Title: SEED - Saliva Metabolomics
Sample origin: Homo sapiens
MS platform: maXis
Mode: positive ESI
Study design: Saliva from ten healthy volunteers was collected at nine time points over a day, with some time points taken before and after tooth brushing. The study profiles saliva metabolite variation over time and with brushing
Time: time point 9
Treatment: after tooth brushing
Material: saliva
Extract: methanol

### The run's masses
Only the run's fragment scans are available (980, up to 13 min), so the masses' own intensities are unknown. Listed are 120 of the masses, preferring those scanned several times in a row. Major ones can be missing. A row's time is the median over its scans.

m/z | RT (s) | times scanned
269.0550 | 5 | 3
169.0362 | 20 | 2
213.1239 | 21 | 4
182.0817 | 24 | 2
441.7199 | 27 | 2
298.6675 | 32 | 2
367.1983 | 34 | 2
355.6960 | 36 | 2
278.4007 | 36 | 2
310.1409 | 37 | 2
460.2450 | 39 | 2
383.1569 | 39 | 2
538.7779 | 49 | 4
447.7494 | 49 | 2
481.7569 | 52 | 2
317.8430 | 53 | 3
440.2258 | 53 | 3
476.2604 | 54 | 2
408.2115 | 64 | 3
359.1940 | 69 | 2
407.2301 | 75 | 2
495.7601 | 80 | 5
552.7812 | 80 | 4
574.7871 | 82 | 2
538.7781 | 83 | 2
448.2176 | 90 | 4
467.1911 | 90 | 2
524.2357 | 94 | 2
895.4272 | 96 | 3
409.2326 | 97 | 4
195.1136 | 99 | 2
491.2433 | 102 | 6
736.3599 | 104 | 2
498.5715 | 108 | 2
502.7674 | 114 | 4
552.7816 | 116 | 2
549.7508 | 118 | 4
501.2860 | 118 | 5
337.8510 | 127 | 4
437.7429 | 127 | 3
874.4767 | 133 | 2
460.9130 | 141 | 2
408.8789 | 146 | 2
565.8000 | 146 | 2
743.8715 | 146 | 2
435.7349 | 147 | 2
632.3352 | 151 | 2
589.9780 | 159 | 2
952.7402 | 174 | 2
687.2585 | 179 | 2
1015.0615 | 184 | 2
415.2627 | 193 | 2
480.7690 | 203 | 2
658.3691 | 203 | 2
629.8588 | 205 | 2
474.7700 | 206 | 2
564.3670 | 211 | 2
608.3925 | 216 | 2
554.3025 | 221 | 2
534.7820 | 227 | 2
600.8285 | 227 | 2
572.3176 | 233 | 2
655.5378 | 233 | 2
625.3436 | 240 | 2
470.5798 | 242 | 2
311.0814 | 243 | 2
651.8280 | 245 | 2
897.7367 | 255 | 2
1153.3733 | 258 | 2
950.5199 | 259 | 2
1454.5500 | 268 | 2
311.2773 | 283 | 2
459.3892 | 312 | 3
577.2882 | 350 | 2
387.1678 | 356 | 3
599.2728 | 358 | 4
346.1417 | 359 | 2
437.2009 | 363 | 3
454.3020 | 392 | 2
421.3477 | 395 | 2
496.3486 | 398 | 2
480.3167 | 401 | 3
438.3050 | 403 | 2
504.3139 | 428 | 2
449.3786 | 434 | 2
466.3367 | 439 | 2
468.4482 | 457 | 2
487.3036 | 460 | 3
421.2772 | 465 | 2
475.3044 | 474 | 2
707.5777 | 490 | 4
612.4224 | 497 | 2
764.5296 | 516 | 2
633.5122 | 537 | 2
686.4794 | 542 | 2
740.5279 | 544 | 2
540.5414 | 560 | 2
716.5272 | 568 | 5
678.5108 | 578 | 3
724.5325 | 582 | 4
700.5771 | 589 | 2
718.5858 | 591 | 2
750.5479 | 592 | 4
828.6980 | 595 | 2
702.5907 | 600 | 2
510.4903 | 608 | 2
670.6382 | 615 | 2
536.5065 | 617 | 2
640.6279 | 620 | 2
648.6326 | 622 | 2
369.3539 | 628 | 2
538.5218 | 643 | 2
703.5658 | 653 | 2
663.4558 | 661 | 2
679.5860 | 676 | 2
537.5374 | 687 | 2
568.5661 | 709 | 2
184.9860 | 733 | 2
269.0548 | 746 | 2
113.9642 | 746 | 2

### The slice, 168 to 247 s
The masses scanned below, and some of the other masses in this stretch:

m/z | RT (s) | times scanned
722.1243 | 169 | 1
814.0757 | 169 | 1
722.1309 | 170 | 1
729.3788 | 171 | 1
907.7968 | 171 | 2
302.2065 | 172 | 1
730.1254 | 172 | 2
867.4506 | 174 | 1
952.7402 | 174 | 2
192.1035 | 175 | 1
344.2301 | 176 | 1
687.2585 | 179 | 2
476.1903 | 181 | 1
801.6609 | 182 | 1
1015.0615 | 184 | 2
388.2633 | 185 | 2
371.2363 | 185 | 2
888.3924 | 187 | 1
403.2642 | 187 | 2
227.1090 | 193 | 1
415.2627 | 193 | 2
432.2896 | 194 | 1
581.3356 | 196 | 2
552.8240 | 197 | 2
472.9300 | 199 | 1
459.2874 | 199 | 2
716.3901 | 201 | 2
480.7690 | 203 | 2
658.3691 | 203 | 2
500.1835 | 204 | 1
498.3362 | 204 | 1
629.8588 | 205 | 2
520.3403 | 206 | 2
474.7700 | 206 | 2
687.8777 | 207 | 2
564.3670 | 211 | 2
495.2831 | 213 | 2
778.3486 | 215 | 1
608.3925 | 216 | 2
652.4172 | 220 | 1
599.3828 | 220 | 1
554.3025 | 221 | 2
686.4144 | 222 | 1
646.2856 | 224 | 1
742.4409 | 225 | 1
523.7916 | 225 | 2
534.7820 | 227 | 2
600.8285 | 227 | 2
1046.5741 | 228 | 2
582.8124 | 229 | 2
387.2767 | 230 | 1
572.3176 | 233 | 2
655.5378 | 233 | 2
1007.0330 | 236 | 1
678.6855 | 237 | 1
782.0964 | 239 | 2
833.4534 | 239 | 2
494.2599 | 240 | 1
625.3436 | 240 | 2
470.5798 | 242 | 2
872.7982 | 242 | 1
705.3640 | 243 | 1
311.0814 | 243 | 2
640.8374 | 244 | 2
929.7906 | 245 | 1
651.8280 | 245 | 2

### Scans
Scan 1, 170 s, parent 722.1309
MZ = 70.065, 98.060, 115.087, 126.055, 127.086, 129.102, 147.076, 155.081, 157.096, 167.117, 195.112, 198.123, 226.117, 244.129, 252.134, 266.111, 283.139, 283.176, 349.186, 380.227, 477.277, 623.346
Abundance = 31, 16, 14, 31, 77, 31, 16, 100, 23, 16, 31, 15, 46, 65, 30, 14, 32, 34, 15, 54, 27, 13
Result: Low-mass fragments fit 115.087 C5H11N2O+, 70.065 C4H8N+. Commonly read as 70.065 (proline immonium), though other structures fit.

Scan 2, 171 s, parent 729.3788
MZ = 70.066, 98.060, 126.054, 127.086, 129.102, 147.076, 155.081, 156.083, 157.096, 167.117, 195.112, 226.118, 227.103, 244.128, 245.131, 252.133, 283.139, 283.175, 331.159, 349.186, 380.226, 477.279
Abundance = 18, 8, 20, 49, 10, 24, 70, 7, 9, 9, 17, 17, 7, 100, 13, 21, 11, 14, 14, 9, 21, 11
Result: Low-mass fragments fit 147.076 C5H11N2O3+, 70.066 C4H8N+. Commonly read as 70.066 (proline immonium), though other structures fit.

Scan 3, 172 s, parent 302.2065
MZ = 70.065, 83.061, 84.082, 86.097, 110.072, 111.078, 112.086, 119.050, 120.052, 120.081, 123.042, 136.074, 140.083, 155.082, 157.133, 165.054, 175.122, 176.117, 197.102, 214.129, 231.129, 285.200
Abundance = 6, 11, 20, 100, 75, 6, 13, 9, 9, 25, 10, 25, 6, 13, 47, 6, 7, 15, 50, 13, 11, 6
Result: C14H28N3O4+; most likely C14H27N3O4 as [M+H]+. No structure assigned.
Fragment ions:
  70.065 = C4H8N+
  83.061 = C4H7N2+
  84.082 = C5H10N+
  86.097 = C5H12N+
  110.072 = C5H8N3+
  112.086 = C5H10N3+
  119.050 = C8H7O+
  120.081 = C8H10N+
  140.083 = C6H10N3O+
  155.082 = C7H11N2O2+
  157.133 = C8H17N2O+
  175.122 = C11H15N2+

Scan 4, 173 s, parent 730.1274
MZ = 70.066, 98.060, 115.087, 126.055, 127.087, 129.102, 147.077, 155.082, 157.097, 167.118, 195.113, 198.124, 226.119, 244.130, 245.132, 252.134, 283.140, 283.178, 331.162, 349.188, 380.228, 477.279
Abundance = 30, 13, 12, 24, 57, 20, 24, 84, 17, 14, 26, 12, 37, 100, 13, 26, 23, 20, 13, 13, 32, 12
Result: Low-mass fragments fit 115.087 C5H11N2O+, 70.066 C4H8N+. Commonly read as 70.066 (proline immonium), though other structures fit.

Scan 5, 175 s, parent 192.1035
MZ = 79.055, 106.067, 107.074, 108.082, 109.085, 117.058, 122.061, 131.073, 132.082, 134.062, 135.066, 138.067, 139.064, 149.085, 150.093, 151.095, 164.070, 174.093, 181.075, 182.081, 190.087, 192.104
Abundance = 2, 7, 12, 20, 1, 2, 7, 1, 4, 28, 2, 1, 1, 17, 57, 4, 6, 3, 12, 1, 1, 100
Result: Ion formula C11H14NO2+; adduct and structure open. Likely class: Pyridines and derivatives.
Fragment ions:
  106.067 = C7H8N+ (loss of C4H6O2)
  108.082 = C7H10N+ (loss of C4H4O2)
  122.061 = C7H8NO+ (loss of C4H6O)
  132.082 = C9H10N+ (loss of C2H4O2)
  134.062 = C8H8NO+ (loss of C3H6O)
  150.093 = C9H12NO+ (loss of C2H2O)
  174.093 = C11H12NO+ (loss of H2O)
  192.104 = C11H14NO2+ (precursor)

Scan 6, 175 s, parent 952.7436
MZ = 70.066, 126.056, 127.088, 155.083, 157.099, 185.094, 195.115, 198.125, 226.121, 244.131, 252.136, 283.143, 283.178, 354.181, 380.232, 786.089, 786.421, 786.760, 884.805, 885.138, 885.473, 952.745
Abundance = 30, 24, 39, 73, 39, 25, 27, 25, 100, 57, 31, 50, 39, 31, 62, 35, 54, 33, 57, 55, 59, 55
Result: Low-mass fragments fit 70.066 C4H8N+. Commonly read as 70.066 (proline immonium), though other structures fit.

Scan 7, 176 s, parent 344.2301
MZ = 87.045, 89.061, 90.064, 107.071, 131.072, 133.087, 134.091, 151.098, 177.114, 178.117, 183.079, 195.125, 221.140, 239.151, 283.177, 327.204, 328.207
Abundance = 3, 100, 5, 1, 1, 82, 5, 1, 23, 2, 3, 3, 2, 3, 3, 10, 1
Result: C14H30O8, [M+NH4]+: heptaethylene glycol or an isomer (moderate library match). OCCOCCOCCOCCOCCOCCOCCO. (Organic oxygen compounds > Organooxygen compounds).
Fragment ions:
  87.045 = C4H7O2+
  89.061 = C4H9O2+
  133.087 = C6H13O3+
  195.125 = C8H19O5+

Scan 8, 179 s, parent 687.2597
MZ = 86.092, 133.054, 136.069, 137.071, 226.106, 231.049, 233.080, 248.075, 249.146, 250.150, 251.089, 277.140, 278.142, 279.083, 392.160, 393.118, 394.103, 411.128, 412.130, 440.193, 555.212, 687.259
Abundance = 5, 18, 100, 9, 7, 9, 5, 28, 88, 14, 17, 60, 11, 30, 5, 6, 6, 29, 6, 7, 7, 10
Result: Not annotated.

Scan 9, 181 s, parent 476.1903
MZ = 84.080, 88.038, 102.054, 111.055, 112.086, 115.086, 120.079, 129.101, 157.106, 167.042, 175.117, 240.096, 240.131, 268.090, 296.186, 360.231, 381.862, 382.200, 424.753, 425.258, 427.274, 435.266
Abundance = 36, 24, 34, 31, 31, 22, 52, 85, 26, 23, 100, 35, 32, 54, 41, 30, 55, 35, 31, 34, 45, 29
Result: Low-mass fragments fit 115.086 C5H11N2O+, 102.054 C4H8NO2+, 88.038 C3H6NO2+, 84.080 C5H10N+. Commonly read as 84.080 (lysine or pipecolate immonium), though other structures fit.

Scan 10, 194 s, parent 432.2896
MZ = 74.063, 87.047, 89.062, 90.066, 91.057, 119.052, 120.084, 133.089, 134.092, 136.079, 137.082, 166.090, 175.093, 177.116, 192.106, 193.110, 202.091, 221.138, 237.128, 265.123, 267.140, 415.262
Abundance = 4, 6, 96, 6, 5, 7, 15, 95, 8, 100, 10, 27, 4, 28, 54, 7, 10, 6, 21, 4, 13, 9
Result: Best ion formula, uncertain: C20H39N4O6+. The selected precursor is its M+1 isotope peak.

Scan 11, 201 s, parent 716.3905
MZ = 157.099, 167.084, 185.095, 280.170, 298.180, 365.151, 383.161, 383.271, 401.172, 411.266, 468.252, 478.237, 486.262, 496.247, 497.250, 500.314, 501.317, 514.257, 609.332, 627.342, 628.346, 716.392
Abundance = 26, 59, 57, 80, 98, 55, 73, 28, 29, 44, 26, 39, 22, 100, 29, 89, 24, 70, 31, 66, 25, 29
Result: C31H54N7O12+; most likely C31H53N7O12 as [M+H]+. No structure assigned.
Fragment ions:
  157.099 = C7H13N2O2+
  167.084 = C8H11N2O2+
  401.172 = C16H25N4O8+
  514.257 = C22H36N5O9+
  627.342 = C28H47N6O10+ (loss of C3H7NO2)
  716.392 = C31H54N7O12+ (precursor)

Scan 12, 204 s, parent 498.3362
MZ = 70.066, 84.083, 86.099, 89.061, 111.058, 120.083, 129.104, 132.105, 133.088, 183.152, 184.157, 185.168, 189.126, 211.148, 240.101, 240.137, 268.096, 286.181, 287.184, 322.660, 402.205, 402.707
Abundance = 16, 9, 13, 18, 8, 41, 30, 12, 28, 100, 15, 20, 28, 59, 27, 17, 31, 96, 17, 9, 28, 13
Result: C24H44N5O6+; most likely C24H43N5O6 as [M+H]+. No structure assigned. Likely class: Polypeptides.
Fragment ions:
  70.066 = C4H8N+
  84.083 = C5H10N+
  86.099 = C5H12N+
  120.083 = C8H10N+
  129.104 = C6H13N2O+
  183.152 = C10H19N2O+
  185.168 = C10H21N2O+
  189.126 = C8H17N2O3+
  286.181 = C13H24N3O4+

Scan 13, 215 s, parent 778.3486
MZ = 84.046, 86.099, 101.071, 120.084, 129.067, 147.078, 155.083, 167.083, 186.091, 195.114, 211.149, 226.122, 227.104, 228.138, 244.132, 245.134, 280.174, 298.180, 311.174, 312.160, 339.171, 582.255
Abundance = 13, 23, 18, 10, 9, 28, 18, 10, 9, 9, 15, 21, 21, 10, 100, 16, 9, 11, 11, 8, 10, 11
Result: Low-mass fragments fit 101.071 C4H9N2O+, 86.099 C5H12N+, 84.046 C4H6NO+. Commonly read as 86.099 (leucine or isoleucine immonium), though other structures fit.

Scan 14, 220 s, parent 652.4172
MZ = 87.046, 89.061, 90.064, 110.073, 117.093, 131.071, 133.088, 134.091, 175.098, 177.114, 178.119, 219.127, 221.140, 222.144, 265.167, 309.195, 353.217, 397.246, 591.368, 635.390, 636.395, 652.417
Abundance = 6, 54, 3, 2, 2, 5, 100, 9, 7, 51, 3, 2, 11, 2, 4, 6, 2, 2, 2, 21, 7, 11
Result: Formula C28H58O15, ion [M+NH4]+. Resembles HO-PEG14-OH (OCCOCCOCCOCCOCCOCCOCCOCCOCCOCCOCCOCCOCCOCCO) but not peak for peak; possibly an isomer.
Fragment ions:
  87.046 = C4H7O2+
  89.061 = C4H9O2+
  117.093 = C6H13O2+
  131.071 = C6H11O3+
  133.088 = C6H13O3+
  175.098 = C8H15O4+
  177.114 = C8H17O4+
  221.140 = C10H21O5+
  265.167 = C12H25O6+
  309.195 = C14H29O7+
  353.217 = C16H33O8+
  635.390 = C28H59O15+ (loss of NH3)
  652.417 = C28H62NO15+ (precursor)

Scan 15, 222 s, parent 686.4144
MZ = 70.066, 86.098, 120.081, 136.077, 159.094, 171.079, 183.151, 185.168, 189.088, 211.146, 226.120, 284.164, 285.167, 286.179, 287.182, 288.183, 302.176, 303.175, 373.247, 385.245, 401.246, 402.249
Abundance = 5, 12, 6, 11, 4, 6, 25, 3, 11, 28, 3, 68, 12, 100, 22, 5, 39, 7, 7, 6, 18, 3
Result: C31H56N7O10+; most likely C31H55N7O10 as [M+H]+. No structure assigned. Likely class: Carboxylic acids and derivatives.
Fragment ions:
  70.066 = C4H8N+
  86.098 = C5H12N+
  120.081 = C8H10N+
  136.077 = C8H10NO+
  159.094 = C10H11N2+
  183.151 = C10H19N2O+
  211.146 = C11H19N2O2+

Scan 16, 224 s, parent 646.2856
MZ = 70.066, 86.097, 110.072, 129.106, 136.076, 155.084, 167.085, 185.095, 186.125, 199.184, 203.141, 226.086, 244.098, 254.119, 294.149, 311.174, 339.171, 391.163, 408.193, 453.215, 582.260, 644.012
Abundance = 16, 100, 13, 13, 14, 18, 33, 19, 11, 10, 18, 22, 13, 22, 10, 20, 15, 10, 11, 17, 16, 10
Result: Low-mass fragments fit 86.097 C5H12N+, 70.066 C4H8N+. Commonly read as 86.097 (leucine or isoleucine immonium), 70.066 (proline immonium), though other structures fit.

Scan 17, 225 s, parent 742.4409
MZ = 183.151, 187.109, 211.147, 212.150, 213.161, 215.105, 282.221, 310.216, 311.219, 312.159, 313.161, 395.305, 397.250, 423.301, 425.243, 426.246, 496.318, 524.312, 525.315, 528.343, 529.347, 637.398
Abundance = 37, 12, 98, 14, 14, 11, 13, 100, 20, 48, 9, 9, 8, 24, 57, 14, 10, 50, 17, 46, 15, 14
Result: C34H60N7O11+; most likely C34H59N7O11 as [M+H]+. No structure assigned.
Fragment ions:
  183.151 = C10H19N2O+
  187.109 = C8H15N2O3+
  211.147 = C11H19N2O2+
  213.161 = C11H21N2O2+

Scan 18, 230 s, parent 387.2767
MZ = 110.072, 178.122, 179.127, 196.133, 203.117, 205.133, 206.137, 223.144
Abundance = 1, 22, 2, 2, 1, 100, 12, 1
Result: Ion formula C20H36N4NaO2+; adduct and structure open.

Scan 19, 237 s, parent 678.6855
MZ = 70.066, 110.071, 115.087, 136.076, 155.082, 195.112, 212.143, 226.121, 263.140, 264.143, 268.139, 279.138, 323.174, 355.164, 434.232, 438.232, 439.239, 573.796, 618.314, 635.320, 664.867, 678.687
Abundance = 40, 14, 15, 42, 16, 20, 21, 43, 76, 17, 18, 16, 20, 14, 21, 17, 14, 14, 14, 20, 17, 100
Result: Low-mass fragments fit 115.087 C5H11N2O+, 70.066 C4H8N+. Commonly read as 70.066 (proline immonium), though other structures fit.

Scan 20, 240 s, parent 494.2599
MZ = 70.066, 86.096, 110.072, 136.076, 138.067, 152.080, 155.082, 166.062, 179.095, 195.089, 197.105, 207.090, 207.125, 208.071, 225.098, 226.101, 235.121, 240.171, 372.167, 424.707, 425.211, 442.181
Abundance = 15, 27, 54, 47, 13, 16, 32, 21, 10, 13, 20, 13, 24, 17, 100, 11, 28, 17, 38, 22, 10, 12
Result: Low-mass fragments fit 86.096 C5H12N+, 70.066 C4H8N+. Commonly read as 86.096 (leucine or isoleucine immonium), 70.066 (proline immonium), though other structures fit.

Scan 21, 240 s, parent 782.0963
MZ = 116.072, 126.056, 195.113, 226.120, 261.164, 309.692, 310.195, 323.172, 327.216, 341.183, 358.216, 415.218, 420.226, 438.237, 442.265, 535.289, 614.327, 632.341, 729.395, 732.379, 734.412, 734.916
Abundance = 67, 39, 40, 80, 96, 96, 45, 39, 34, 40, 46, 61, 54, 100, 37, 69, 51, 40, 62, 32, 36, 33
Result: Low-mass fragments fit 116.072 C5H10NO2+.

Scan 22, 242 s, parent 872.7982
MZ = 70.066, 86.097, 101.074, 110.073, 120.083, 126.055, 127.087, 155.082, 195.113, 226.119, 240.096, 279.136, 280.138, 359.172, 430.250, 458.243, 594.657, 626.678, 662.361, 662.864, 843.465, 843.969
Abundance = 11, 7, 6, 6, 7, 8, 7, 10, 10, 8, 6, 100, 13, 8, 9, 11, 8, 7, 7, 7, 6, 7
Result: Low-mass fragments fit 86.097 C5H12N+, 70.066 C4H8N+.

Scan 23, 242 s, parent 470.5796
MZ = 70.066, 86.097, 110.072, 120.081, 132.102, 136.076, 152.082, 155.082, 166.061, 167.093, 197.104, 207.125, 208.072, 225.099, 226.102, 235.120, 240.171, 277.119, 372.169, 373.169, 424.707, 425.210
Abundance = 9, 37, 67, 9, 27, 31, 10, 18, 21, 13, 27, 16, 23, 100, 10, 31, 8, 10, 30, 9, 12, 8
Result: Low-mass fragments fit 86.097 C5H12N+, 70.066 C4H8N+. Commonly read as 86.097 (leucine or isoleucine immonium), though other structures fit.

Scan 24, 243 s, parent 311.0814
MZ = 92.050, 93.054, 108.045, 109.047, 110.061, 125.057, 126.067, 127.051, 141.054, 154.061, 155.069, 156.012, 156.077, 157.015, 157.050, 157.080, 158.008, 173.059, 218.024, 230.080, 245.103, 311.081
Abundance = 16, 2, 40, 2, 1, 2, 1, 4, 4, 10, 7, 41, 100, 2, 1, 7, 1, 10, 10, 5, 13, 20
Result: [M+H]+ of C12H14N4O4S, probably Sulfadimethoxine, COc1cc(NS(=O)(=O)c2ccc(N)cc2)nc(OC)n1.
Ranked candidates for C12H14N4O4S [M+H]+:
  Sulfadimethoxine, COc1cc(NS(=O)(=O)c2ccc(N)cc2)nc(OC)n1 0.79
  sulphamoprine, COc1cc(OC)nc(NS(=O)(=O)c2ccc(N)cc2)n1 0.09
  Sulfadoxine, COc1ncnc(NS(=O)(=O)c2ccc(N)cc2)c1OC 0.05
  something else 0.07
Fragment ions:
  92.050 = C6H6N+ (piece *c1ccc(N)cc1)
  108.045 = C6H6NO+
  127.051 = C5H7N2O2+
  154.061 = C6H8N3O2+ (piece *Nc1cc(OC)nc(OC)n1)
  156.012 = C6H6NO2S+ (piece *S(=O)(=O)c1ccc(N)cc1)
  156.077 = C6H10N3O2+ (piece *Nc1cc(OC)nc(OC)n1)
  218.024 = C6H8N3O4S+ (piece *S(=O)(=O)Nc1cc(OC)nc(OC)n1)
  245.103 = C12H13N4O2+ (loss of H2O2S)
  311.081 = C12H15N4O4S+ (precursor)

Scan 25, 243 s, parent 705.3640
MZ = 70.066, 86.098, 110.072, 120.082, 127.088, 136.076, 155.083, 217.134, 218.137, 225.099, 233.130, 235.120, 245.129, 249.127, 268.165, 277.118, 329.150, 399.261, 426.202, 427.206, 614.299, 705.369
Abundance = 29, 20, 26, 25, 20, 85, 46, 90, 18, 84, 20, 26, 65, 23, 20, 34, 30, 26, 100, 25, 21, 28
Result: Mass differences fit C3H9NO2 to 614.299. Low-mass fragments fit 120.082 C8H10N+, 86.098 C5H12N+, 70.066 C4H8N+. Commonly read as 120.082 (phenylalanine immonium), 86.098 (leucine or isoleucine immonium), 70.066 (proline immonium), though other structures fit.

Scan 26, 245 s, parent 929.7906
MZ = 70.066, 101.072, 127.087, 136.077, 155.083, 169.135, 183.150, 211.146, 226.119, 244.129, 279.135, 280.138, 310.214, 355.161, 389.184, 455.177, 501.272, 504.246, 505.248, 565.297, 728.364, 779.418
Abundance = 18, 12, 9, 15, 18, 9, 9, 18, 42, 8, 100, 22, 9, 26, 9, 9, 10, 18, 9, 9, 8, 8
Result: Low-mass fragments fit 101.072 C4H9N2O+, 70.066 C4H8N+. Commonly read as 70.066 (proline immonium), though other structures fit.

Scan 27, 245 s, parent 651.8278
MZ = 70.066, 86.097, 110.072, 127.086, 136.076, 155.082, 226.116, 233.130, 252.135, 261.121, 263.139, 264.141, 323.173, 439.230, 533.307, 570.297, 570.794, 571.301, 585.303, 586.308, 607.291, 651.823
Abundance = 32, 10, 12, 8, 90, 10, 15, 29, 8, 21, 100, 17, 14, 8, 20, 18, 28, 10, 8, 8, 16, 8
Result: Low-mass fragments fit 86.097 C5H12N+, 70.066 C4H8N+. Commonly read as 70.066 (proline immonium), though other structures fit.

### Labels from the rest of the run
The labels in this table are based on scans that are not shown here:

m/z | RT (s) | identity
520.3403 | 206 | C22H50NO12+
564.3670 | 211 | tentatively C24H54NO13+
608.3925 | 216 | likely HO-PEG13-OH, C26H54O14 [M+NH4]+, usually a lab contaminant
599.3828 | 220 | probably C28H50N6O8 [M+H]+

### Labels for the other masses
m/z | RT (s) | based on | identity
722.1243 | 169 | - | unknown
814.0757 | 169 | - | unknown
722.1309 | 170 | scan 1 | unknown
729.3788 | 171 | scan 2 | unknown
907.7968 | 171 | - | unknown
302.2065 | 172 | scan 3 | probably C14H27N3O4 [M+H]+
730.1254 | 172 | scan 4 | unknown
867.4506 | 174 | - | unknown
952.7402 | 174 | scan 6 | unknown
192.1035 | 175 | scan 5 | C11H14NO2+
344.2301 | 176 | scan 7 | tentatively heptaethylene glycol or an isomer, C14H30O8 [M+NH4]+, usually a lab contaminant
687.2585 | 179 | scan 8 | unknown
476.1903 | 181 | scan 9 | unknown
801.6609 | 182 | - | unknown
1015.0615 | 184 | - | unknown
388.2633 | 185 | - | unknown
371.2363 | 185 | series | probably a PEG-type polymer or detergent, one of a series 44.026 Da apart in neutral mass
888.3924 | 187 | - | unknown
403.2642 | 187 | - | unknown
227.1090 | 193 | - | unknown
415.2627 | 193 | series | probably a PEG-type polymer or detergent, one of a series 44.026 Da apart in neutral mass
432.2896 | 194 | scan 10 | perhaps an isotope peak of C20H39N4O6+
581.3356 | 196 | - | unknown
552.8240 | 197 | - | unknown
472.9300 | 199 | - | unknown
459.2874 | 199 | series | probably a PEG-type polymer or detergent, one of a series 44.026 Da apart in neutral mass
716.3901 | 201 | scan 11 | probably C31H53N7O12 [M+H]+
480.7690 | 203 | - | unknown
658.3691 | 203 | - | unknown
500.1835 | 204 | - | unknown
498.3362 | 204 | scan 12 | probably C24H43N5O6 [M+H]+
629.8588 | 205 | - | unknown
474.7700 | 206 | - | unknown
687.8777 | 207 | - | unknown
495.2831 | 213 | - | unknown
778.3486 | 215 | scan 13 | unknown
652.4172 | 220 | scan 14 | tentatively HO-PEG14-OH or an isomer, C28H58O15 [M+NH4]+, usually a lab contaminant
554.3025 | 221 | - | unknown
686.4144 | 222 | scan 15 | probably C31H55N7O10 [M+H]+
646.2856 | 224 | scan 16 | unknown
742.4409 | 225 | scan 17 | probably C34H59N7O11 [M+H]+
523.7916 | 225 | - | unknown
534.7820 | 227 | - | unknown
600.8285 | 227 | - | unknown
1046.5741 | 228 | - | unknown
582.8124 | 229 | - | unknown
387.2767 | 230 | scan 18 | C20H36N4NaO2+
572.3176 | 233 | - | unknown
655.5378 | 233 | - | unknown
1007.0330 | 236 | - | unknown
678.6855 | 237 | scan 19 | unknown
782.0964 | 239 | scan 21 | unknown
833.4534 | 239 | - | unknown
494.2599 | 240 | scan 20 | unknown
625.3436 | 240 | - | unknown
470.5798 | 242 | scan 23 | unknown
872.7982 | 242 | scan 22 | unknown
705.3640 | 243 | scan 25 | unknown
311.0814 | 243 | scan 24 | likely Sulfadimethoxine, C12H14N4O4S [M+H]+, often an added standard
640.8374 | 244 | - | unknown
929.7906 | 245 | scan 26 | unknown
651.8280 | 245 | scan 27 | unknown